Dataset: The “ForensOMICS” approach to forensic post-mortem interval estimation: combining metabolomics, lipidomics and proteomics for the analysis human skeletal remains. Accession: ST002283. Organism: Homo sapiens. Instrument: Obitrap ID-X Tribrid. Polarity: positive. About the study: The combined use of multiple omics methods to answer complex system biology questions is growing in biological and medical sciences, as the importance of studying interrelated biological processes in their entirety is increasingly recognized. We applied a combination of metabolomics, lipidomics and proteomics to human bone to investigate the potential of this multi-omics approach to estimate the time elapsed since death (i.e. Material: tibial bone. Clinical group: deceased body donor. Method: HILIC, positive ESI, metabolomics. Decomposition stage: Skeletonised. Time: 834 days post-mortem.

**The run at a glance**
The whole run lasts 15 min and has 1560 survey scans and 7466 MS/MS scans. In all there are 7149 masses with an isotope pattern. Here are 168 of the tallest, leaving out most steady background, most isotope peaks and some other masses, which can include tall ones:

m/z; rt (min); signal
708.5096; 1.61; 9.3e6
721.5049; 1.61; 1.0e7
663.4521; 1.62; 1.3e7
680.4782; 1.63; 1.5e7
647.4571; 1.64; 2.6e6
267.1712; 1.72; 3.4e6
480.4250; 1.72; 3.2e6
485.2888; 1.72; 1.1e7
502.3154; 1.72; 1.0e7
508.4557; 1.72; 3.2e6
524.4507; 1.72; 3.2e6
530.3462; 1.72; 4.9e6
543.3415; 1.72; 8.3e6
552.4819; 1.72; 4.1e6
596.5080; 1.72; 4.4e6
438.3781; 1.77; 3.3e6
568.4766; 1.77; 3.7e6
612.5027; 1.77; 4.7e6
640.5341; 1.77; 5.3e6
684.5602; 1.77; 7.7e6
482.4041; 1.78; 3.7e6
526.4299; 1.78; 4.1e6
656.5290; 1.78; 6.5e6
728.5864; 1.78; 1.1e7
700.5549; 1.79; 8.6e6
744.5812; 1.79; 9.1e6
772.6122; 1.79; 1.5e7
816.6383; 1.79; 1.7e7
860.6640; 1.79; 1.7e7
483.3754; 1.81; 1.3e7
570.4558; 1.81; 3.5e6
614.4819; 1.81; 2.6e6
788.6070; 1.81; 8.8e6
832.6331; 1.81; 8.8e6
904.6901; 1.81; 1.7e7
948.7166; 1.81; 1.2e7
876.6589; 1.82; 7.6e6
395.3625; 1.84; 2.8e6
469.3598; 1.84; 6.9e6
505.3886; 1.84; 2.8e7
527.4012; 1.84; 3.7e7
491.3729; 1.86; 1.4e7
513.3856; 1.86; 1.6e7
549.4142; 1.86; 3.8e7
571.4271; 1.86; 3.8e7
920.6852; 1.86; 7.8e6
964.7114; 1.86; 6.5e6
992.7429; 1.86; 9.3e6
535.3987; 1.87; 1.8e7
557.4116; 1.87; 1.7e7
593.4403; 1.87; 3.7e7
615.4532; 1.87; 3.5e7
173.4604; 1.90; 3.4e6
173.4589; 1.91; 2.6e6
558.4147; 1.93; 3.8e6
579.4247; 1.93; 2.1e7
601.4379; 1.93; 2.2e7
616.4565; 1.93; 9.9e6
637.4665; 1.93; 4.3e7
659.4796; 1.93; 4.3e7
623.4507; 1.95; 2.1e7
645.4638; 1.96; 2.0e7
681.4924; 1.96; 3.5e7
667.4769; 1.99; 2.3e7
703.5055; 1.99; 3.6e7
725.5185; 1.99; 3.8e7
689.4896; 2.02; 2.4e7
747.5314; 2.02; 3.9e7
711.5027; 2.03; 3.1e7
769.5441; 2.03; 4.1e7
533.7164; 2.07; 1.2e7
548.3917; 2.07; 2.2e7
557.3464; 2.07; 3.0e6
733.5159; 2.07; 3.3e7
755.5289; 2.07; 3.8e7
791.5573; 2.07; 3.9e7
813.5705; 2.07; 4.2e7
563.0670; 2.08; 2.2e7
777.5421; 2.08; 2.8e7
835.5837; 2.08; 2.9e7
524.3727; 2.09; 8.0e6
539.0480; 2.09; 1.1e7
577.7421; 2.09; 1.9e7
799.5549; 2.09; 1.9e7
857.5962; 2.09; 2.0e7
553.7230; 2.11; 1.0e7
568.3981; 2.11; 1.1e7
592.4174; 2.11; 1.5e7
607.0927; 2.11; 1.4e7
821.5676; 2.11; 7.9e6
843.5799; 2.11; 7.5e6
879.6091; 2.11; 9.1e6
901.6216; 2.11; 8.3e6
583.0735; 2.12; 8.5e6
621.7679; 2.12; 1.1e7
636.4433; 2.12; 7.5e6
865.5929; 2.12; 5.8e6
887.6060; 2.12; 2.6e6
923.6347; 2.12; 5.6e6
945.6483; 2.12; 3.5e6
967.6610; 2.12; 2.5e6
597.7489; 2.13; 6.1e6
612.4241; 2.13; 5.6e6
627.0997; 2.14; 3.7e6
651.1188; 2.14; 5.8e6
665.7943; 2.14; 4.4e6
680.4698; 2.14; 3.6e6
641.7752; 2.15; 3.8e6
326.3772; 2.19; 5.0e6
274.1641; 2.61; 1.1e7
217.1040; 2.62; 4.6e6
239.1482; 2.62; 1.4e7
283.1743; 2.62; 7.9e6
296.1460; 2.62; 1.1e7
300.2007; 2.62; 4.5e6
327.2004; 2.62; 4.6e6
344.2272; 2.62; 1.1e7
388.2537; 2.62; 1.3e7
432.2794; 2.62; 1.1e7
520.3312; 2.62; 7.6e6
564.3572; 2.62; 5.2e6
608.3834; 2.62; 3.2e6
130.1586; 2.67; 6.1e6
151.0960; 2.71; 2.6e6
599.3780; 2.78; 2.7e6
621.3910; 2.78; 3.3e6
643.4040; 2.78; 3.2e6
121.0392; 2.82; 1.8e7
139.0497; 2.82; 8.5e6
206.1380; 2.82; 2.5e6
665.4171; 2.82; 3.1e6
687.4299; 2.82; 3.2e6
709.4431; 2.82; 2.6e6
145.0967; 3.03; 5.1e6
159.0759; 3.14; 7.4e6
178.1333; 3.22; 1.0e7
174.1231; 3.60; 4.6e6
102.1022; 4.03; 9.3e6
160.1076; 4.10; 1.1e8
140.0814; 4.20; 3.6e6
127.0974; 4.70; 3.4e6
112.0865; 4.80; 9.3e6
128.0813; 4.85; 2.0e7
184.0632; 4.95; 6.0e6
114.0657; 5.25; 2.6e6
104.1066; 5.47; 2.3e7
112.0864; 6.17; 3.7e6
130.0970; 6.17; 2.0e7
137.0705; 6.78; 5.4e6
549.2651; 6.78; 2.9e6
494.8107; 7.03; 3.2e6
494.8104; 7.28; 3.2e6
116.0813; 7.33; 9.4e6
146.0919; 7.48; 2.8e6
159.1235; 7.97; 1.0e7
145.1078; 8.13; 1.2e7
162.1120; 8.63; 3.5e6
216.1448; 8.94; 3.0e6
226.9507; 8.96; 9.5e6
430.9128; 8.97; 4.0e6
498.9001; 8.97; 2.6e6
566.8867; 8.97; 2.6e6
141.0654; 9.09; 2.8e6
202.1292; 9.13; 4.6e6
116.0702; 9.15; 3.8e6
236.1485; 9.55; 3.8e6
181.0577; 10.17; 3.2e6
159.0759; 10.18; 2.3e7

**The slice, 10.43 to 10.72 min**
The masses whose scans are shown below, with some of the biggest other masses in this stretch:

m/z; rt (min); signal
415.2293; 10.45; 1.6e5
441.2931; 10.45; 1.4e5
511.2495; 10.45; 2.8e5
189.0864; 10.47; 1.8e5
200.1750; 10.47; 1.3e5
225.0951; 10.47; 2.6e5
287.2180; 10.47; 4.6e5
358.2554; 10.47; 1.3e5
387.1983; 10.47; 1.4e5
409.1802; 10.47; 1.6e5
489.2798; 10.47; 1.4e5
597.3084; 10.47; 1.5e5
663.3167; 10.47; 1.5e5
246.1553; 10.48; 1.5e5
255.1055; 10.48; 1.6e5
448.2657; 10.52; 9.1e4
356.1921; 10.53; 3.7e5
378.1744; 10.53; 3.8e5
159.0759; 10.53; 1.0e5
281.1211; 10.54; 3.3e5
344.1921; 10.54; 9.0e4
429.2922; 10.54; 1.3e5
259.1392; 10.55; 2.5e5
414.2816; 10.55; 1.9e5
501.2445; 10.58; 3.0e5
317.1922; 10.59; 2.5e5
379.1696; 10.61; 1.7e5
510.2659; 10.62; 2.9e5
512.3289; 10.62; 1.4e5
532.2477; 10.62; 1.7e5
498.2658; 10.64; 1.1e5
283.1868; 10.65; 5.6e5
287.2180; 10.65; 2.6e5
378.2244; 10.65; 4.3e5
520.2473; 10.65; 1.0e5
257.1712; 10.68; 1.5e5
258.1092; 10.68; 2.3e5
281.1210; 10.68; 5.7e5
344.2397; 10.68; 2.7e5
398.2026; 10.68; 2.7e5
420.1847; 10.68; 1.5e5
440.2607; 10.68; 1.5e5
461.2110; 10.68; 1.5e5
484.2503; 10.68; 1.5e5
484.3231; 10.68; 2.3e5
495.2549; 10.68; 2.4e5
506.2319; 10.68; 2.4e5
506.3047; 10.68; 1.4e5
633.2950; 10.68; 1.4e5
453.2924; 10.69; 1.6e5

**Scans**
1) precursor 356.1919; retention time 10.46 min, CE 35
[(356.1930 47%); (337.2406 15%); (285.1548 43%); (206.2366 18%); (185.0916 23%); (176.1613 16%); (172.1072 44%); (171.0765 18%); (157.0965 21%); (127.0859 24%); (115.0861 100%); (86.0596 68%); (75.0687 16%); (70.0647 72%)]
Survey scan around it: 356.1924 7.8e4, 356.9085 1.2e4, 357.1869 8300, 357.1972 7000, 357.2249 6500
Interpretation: Ion C15H26N5O5+, likely [M+H]+ of C15H25N5O5; structure open. (p = 0.94).
Peak formulas, by exact mass:
- 70.0647 = C4H8N+
- 86.0596 = C4H8NO+
- 115.0861 = C5H11N2O+
- 127.0859 = C6H11N2O+
- 157.0965 = C7H13N2O2+
- 171.0765 = C7H11N2O3+
- 172.1072 = C7H14N3O2+
- 185.0916 = C8H13N2O3+
- 285.1548 = C12H21N4O4+
- 356.1930 = precursor

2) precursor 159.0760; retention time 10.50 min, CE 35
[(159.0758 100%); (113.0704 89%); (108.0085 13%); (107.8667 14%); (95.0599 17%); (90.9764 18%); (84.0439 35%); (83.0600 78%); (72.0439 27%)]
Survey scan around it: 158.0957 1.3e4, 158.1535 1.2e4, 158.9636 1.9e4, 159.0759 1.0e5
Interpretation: [M+H]+ of C6H10N2O3: 5-hydroxyectoine, CC1=NC(C(=O)O)C(O)CN1. (p = 0.90). Likely class: Carboxylic acids and derivatives.
Ranked candidates for C6H10N2O3 [M+H]+:
- 5-hydroxyectoine, CC1=NC(C(=O)O)C(O)CN1, p=0.90
- none of these, p=0.10
Peak formulas, by exact mass:
- 72.0439 = C3H6NO+
- 83.0600 = C4H7N2+
- 84.0439 = C4H6NO+
- 95.0599 = C5H7N2+
- 113.0704 = C5H9N2O+
- 159.0758 = precursor

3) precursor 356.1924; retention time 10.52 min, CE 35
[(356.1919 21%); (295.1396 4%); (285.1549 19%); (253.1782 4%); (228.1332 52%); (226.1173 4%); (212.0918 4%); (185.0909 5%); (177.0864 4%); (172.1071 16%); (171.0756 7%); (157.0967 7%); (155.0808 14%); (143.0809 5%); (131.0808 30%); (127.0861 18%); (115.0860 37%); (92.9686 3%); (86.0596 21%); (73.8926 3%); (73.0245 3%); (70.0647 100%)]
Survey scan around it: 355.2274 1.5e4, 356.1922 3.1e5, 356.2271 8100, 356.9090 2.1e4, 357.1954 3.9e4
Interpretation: Ion C15H26N5O5+, likely [M+H]+ of C15H25N5O5; structure open. (p = 0.95). Likely class: Polypeptides.
Peak formulas, by exact mass:
- 70.0647 = C4H8N+
- 86.0596 = C4H8NO+
- 115.0860 = C5H11N2O+
- 127.0861 = C6H11N2O+
- 131.0808 = C5H11N2O2+
- 143.0809 = C6H11N2O2+
- 155.0808 = C7H11N2O2+
- 157.0967 = C7H13N2O2+
- 171.0756 = C7H11N2O3+
- 172.1071 = C7H14N3O2+
- 177.0864 = C6H13N2O4+
- 185.0909 = C8H13N2O3+
- 226.1173 = C10H16N3O3+
- 228.1332 = C10H18N3O3+
- 285.1549 = C12H21N4O4+
- 356.1919 = precursor

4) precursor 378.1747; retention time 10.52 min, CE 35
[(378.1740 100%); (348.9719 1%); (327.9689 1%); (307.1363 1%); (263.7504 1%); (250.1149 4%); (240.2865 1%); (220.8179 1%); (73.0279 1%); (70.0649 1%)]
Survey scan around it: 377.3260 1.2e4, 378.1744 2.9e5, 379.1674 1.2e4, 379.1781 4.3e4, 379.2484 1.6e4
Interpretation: Comes out with scan 1, and the two masses fit one molecule, C15H25N5O5, as [M+H]+ there and [M+Na]+ here. The ion is then C15H25N5NaO5+.
Peak formulas, by exact mass:
- 70.0649 = C4H8N+
- 73.0279 = C3H5O2+
- 250.1149 = C10H17N3NaO3+
- 307.1363 = C12H20N4NaO4+
- 378.1740 = precursor

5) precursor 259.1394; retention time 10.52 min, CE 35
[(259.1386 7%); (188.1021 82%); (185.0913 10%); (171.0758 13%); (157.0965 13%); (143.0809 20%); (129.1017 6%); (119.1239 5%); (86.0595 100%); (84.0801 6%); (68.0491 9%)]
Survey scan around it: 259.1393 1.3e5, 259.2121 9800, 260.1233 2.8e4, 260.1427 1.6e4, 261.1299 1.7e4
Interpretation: Ion C10H19N4O4+, likely [M+H]+ of C10H18N4O4; structure open. (p = 1.00).
Ranked candidates for C10H18N4O4 [M+H]+:
- CC(N)C(=O)N1CC(O)CC1C(=O)NCC(N)=O (in silico), p=0.23
- none of these, p=0.77
Peak formulas, by exact mass:
- 68.0491 = C4H6N+
- 84.0801 = C5H10N+
- 86.0595 = C4H8NO+
- 129.1017 = C6H13N2O+
- 143.0809 = C6H11N2O2+
- 157.0965 = C7H13N2O2+
- 171.0758 = C7H11N2O3+
- 185.0913 = C8H13N2O3+
- 188.1021 = C7H14N3O3+
- 259.1386 = precursor

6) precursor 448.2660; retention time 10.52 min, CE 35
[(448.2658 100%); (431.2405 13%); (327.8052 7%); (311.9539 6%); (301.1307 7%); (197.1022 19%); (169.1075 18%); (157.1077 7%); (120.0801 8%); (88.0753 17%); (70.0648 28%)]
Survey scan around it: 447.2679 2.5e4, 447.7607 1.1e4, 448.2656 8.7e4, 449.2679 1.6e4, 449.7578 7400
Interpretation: Formula: undetermined. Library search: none.

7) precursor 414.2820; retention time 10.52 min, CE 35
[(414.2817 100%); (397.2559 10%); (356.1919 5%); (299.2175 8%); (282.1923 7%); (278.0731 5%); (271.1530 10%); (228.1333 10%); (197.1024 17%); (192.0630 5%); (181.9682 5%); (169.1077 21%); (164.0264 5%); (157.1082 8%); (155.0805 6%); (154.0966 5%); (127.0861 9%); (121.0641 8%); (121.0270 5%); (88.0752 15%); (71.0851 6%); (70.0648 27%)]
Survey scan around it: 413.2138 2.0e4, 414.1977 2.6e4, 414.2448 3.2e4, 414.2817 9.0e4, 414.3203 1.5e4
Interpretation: Precursor loses NH3 to 397.2559. Formula: undetermined. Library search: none.

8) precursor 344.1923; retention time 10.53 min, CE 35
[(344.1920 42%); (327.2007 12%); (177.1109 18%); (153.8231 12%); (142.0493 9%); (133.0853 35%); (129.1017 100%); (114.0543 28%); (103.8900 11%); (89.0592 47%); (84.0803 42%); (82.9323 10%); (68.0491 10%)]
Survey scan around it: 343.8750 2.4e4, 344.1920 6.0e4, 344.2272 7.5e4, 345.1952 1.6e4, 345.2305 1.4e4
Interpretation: Formula: undetermined. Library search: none. The spectrum may be mixed.

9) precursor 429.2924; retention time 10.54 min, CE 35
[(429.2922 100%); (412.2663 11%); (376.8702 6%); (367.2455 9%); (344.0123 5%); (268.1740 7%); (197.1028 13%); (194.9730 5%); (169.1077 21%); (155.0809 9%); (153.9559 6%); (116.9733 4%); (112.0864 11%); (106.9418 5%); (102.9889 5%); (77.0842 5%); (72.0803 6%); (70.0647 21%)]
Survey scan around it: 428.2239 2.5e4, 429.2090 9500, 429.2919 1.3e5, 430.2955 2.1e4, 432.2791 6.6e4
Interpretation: Best ion formula, uncertain: C20H42N2NaO6+. This ion alone may not settle the call.

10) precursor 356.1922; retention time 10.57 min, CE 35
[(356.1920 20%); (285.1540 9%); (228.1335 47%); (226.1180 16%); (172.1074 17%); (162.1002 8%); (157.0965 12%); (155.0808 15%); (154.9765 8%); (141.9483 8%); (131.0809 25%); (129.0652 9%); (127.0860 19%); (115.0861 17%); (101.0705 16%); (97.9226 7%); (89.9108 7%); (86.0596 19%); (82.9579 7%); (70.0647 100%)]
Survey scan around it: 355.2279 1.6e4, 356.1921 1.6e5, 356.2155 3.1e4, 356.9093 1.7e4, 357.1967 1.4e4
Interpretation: Ion C15H26N5O5+, likely [M+H]+ of C15H25N5O5; structure open. (p = 0.94). Likely class: Polypeptides.
Peak formulas, by exact mass:
- 70.0647 = C4H8N+
- 86.0596 = C4H8NO+
- 101.0705 = C4H9N2O+
- 115.0861 = C5H11N2O+
- 127.0860 = C6H11N2O+
- 129.0652 = C5H9N2O2+
- 131.0809 = C5H11N2O2+
- 155.0808 = C7H11N2O2+
- 157.0965 = C7H13N2O2+
- 172.1074 = C7H14N3O2+
- 226.1180 = C10H16N3O3+
- 228.1335 = C10H18N3O3+
- 285.1540 = C12H21N4O4+
- 356.1920 = precursor

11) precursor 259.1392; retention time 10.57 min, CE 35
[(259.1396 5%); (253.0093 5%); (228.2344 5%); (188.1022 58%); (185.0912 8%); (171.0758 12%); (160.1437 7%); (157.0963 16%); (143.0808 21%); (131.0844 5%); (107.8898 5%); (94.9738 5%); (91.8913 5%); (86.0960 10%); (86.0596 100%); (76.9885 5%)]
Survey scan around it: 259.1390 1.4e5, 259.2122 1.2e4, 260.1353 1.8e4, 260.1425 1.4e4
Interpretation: Ion C10H19N4O4+, likely [M+H]+ of C10H18N4O4; structure open. (p = 0.98).
Ranked candidates for C10H18N4O4 [M+H]+:
- CC(N)C(=O)N1CC(O)CC1C(=O)NCC(N)=O (in silico), p=0.23
- none of these, p=0.77
Peak formulas, by exact mass:
- 86.0596 = C4H8NO+
- 86.0960 = C5H12N+
- 143.0808 = C6H11N2O2+
- 157.0963 = C7H13N2O2+
- 160.1437 = C7H18N3O+
- 171.0758 = C7H11N2O3+
- 185.0912 = C8H13N2O3+
- 188.1022 = C7H14N3O3+
- 259.1396 = precursor

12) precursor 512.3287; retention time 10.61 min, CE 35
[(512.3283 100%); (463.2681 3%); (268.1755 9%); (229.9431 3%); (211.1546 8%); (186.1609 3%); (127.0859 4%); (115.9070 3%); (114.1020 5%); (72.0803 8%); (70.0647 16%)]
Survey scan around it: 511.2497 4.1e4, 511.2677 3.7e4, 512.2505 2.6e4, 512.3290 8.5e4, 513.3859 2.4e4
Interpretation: Formula: undetermined. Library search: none.

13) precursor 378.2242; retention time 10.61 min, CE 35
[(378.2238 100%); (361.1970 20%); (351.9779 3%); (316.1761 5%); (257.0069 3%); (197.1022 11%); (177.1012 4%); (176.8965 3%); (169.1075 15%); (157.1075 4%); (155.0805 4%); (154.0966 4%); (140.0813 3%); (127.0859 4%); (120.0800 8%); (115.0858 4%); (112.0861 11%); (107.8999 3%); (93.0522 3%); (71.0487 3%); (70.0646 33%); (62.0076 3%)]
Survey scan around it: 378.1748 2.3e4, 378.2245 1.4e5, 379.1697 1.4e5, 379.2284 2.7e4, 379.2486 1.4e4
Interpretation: Ion C17H28N7O3+, likely [M+H]+ of C17H27N7O3; structure open. (p = 0.92).
Ranked candidates for C17H27N7O3 [M+H]+:
- N=C(N)NCCCC(N)C(=O)NCC(=O)NC(Cc1ccccc1)C(N)=O (in silico), p=0.14
- none of these, p=0.86
Peak formulas, by exact mass:
- 70.0646 = C4H8N+
- 71.0487 = C4H7O+
- 112.0861 = C5H10N3+
- 115.0858 = C5H11N2O+
- 120.0800 = C8H10N+
- 127.0859 = C6H11N2O+
- 140.0813 = C6H10N3O+
- 154.0966 = C7H12N3O+
- 155.0805 = C7H11N2O2+
- 157.1075 = C6H13N4O+
- 169.1075 = C7H13N4O+
- 177.1012 = C10H13N2O+
- 197.1022 = C8H13N4O2+
- 316.1761 = C16H22N5O2+
- 361.1970 = C17H25N6O3+
- 378.2238 = precursor

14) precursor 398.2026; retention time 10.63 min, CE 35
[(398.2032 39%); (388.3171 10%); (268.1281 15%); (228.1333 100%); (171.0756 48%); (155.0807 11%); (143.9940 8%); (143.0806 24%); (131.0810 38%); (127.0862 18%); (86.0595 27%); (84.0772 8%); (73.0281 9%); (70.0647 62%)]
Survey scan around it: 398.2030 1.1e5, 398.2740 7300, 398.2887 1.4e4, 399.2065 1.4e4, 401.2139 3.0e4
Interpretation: Ion C17H28N5O6+, likely [M+H]+ of C17H27N5O6; structure open. (p = 0.97).
Peak formulas, by exact mass:
- 70.0647 = C4H8N+
- 73.0281 = C3H5O2+
- 86.0595 = C4H8NO+
- 127.0862 = C6H11N2O+
- 131.0810 = C5H11N2O2+
- 143.0806 = C6H11N2O2+
- 155.0807 = C7H11N2O2+
- 171.0756 = C7H11N2O3+
- 228.1333 = C10H18N3O3+
- 268.1281 = C12H18N3O4+
- 398.2032 = precursor

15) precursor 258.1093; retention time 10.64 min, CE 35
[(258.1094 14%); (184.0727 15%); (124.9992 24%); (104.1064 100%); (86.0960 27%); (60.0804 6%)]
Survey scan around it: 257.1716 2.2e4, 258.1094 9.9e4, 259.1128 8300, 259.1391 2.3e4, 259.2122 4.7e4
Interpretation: C8H21NO6P, seen as [M]+. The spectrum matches Glycero-3-phosphocholine, C[N+](C)(C)CCOP(=O)(O)OCC(O)CO (MSI level 2). Compound class: Glycerophospholipids.
Peak formulas, by exact mass:
- 60.0804 = C3H10N+
- 86.0960 = C5H12N+
- 104.1064 = C5H14NO+
- 124.9992 = C2H6O4P+
- 184.0727 = C5H15NO4P+
- 258.1094 = precursor

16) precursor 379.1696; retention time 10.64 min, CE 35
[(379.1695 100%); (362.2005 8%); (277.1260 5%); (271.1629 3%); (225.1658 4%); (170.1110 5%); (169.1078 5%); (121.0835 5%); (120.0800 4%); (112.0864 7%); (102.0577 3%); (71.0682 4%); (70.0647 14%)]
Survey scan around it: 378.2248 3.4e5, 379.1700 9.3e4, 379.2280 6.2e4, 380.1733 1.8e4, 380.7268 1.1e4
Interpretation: Formula: undetermined. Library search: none.

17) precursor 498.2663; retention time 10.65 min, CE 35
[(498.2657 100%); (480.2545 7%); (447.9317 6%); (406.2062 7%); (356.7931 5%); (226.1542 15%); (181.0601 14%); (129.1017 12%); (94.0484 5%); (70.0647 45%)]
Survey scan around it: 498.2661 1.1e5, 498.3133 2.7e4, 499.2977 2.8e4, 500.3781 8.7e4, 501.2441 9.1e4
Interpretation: Precursor loses H2O to 480.2545. Formula: undetermined. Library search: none.

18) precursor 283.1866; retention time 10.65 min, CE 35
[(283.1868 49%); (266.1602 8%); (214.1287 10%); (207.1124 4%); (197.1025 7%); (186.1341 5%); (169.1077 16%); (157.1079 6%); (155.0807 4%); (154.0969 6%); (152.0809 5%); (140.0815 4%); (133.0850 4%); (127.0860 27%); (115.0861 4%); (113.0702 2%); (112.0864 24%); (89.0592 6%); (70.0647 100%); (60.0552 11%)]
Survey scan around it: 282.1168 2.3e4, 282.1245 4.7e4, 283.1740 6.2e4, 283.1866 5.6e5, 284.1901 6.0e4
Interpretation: Ion C12H23N6O2+, likely [M+H]+ of C12H22N6O2; structure open. (p = 0.84). Likely class: Carboxylic acids and derivatives.
Peak formulas, by exact mass:
- 70.0647 = C4H8N+
- 112.0864 = C5H10N3+
- 115.0861 = C5H11N2O+
- 127.0860 = C6H11N2O+
- 140.0815 = C6H10N3O+
- 152.0809 = C7H10N3O+
- 154.0969 = C7H12N3O+
- 155.0807 = C7H11N2O2+
- 157.1079 = C6H13N4O+
- 169.1077 = C7H13N4O+
- 186.1341 = C7H16N5O+
- 197.1025 = C8H13N4O2+
- 214.1287 = C8H16N5O2+
- 266.1602 = C12H20N5O2+
- 283.1868 = precursor

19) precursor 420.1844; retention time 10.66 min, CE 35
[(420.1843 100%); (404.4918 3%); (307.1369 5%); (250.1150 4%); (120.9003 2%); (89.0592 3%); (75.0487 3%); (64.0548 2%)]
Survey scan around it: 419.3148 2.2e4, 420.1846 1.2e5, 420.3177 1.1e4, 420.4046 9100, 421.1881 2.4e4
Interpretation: Ion C17H27N5NaO6+, likely [M+Na]+ of C17H27N5O6; structure open. (p = 0.91). Likely class: Carboxylic acids and derivatives. This ion alone may not settle the call.
Peak formulas, by exact mass:
- 89.0592 = C4H9O2+
- 250.1150 = C10H17N3NaO3+
- 307.1369 = C12H20N4NaO4+
- 420.1843 = precursor

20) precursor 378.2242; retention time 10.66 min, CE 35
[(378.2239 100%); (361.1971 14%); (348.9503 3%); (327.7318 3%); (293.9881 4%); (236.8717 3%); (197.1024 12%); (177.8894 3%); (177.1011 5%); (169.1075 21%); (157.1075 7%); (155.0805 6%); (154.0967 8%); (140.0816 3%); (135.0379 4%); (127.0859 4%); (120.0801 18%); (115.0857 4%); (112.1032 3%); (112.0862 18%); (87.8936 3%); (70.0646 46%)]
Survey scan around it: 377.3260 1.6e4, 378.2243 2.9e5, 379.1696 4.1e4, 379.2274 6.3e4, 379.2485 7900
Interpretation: Ion C17H28N7O3+, likely [M+H]+ of C17H27N7O3; structure open. (p = 0.93).
Ranked candidates for C17H27N7O3 [M+H]+:
- N=C(N)NCCCC(N)C(=O)NCC(=O)NC(Cc1ccccc1)C(N)=O (in silico), p=0.14
- none of these, p=0.86
Peak formulas, by exact mass:
- 70.0646 = C4H8N+
- 112.0862 = C5H10N3+
- 115.0857 = C5H11N2O+
- 120.0801 = C8H10N+
- 127.0859 = C6H11N2O+
- 140.0816 = C6H10N3O+
- 154.0967 = C7H12N3O+
- 155.0805 = C7H11N2O2+
- 157.1075 = C6H13N4O+
- 169.1075 = C7H13N4O+
- 177.1011 = C10H13N2O+
- 197.1024 = C8H13N4O2+
- 361.1971 = C17H25N6O3+
- 378.2239 = precursor

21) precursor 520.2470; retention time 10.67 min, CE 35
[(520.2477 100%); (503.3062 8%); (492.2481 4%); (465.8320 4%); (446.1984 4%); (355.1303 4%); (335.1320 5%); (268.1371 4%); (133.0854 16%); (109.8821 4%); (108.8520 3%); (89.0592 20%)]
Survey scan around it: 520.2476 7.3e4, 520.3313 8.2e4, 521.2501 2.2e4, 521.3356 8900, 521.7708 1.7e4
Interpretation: Formula: undetermined. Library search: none. The spectrum may be mixed.

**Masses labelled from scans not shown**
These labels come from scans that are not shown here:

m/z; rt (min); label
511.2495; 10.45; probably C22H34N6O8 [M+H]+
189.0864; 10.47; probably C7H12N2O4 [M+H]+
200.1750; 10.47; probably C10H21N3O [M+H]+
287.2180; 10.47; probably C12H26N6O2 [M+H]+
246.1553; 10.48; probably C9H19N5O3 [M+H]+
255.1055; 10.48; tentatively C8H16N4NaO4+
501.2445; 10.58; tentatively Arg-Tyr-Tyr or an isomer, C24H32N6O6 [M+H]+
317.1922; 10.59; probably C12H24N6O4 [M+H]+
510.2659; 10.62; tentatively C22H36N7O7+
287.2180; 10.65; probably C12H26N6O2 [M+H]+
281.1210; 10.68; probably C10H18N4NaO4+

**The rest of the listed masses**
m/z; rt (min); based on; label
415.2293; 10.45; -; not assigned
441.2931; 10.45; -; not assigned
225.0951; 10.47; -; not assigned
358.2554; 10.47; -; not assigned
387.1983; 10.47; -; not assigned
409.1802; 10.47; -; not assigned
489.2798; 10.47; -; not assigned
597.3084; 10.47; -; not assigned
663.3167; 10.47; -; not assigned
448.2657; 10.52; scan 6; not assigned
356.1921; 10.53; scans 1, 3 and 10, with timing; probably [M+H]+ of the molecule that gives 378.1744 (C15H25N5O5)
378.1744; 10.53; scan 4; probably C15H25N5O5 [M+Na]+
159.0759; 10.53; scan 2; 5-hydroxyectoine, C6H10N2O3 [M+H]+
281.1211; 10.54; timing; probably [M+Na]+ of the molecule that gives 259.1392 (C10H18N4O4)
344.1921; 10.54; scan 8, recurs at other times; not assigned (perhaps background, or a peak's tail)
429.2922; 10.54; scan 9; tentatively C20H42N2NaO6+
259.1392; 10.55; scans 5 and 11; probably C10H18N4O4 [M+H]+
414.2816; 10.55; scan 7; not assigned
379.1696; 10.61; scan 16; not assigned
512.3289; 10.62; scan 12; not assigned
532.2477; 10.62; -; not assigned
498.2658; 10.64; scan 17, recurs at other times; not assigned (perhaps background, or a peak's tail)
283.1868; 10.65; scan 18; probably C12H22N6O2 [M+H]+
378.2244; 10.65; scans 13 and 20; probably C17H27N7O3 [M+H]+
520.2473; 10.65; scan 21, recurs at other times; not assigned (perhaps background, or a peak's tail)
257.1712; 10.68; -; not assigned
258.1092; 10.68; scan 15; putatively Glycero-3-phosphocholine, C8H21NO6P [M]+
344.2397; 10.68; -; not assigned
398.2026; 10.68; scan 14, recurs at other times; probably C17H27N5O6 [M+H]+ (perhaps background, or a peak's tail)
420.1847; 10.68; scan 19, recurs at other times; probably C17H27N5O6 [M+Na]+ (perhaps background, or a peak's tail)
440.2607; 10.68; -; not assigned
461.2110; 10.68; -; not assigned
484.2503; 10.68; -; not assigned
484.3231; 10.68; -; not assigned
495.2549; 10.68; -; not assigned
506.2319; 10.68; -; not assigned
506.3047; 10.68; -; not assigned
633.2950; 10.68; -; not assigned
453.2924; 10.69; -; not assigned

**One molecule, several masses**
- At 10.53 min, 2 masses probably come from one molecule, C15H25N5O5: 378.1744 [M+Na]+ and 356.1921 [M+H]+.
- At 10.55 min, 2 masses probably come from one molecule, C10H18N4O4: 259.1392 [M+H]+ and 281.1211 [M+Na]+.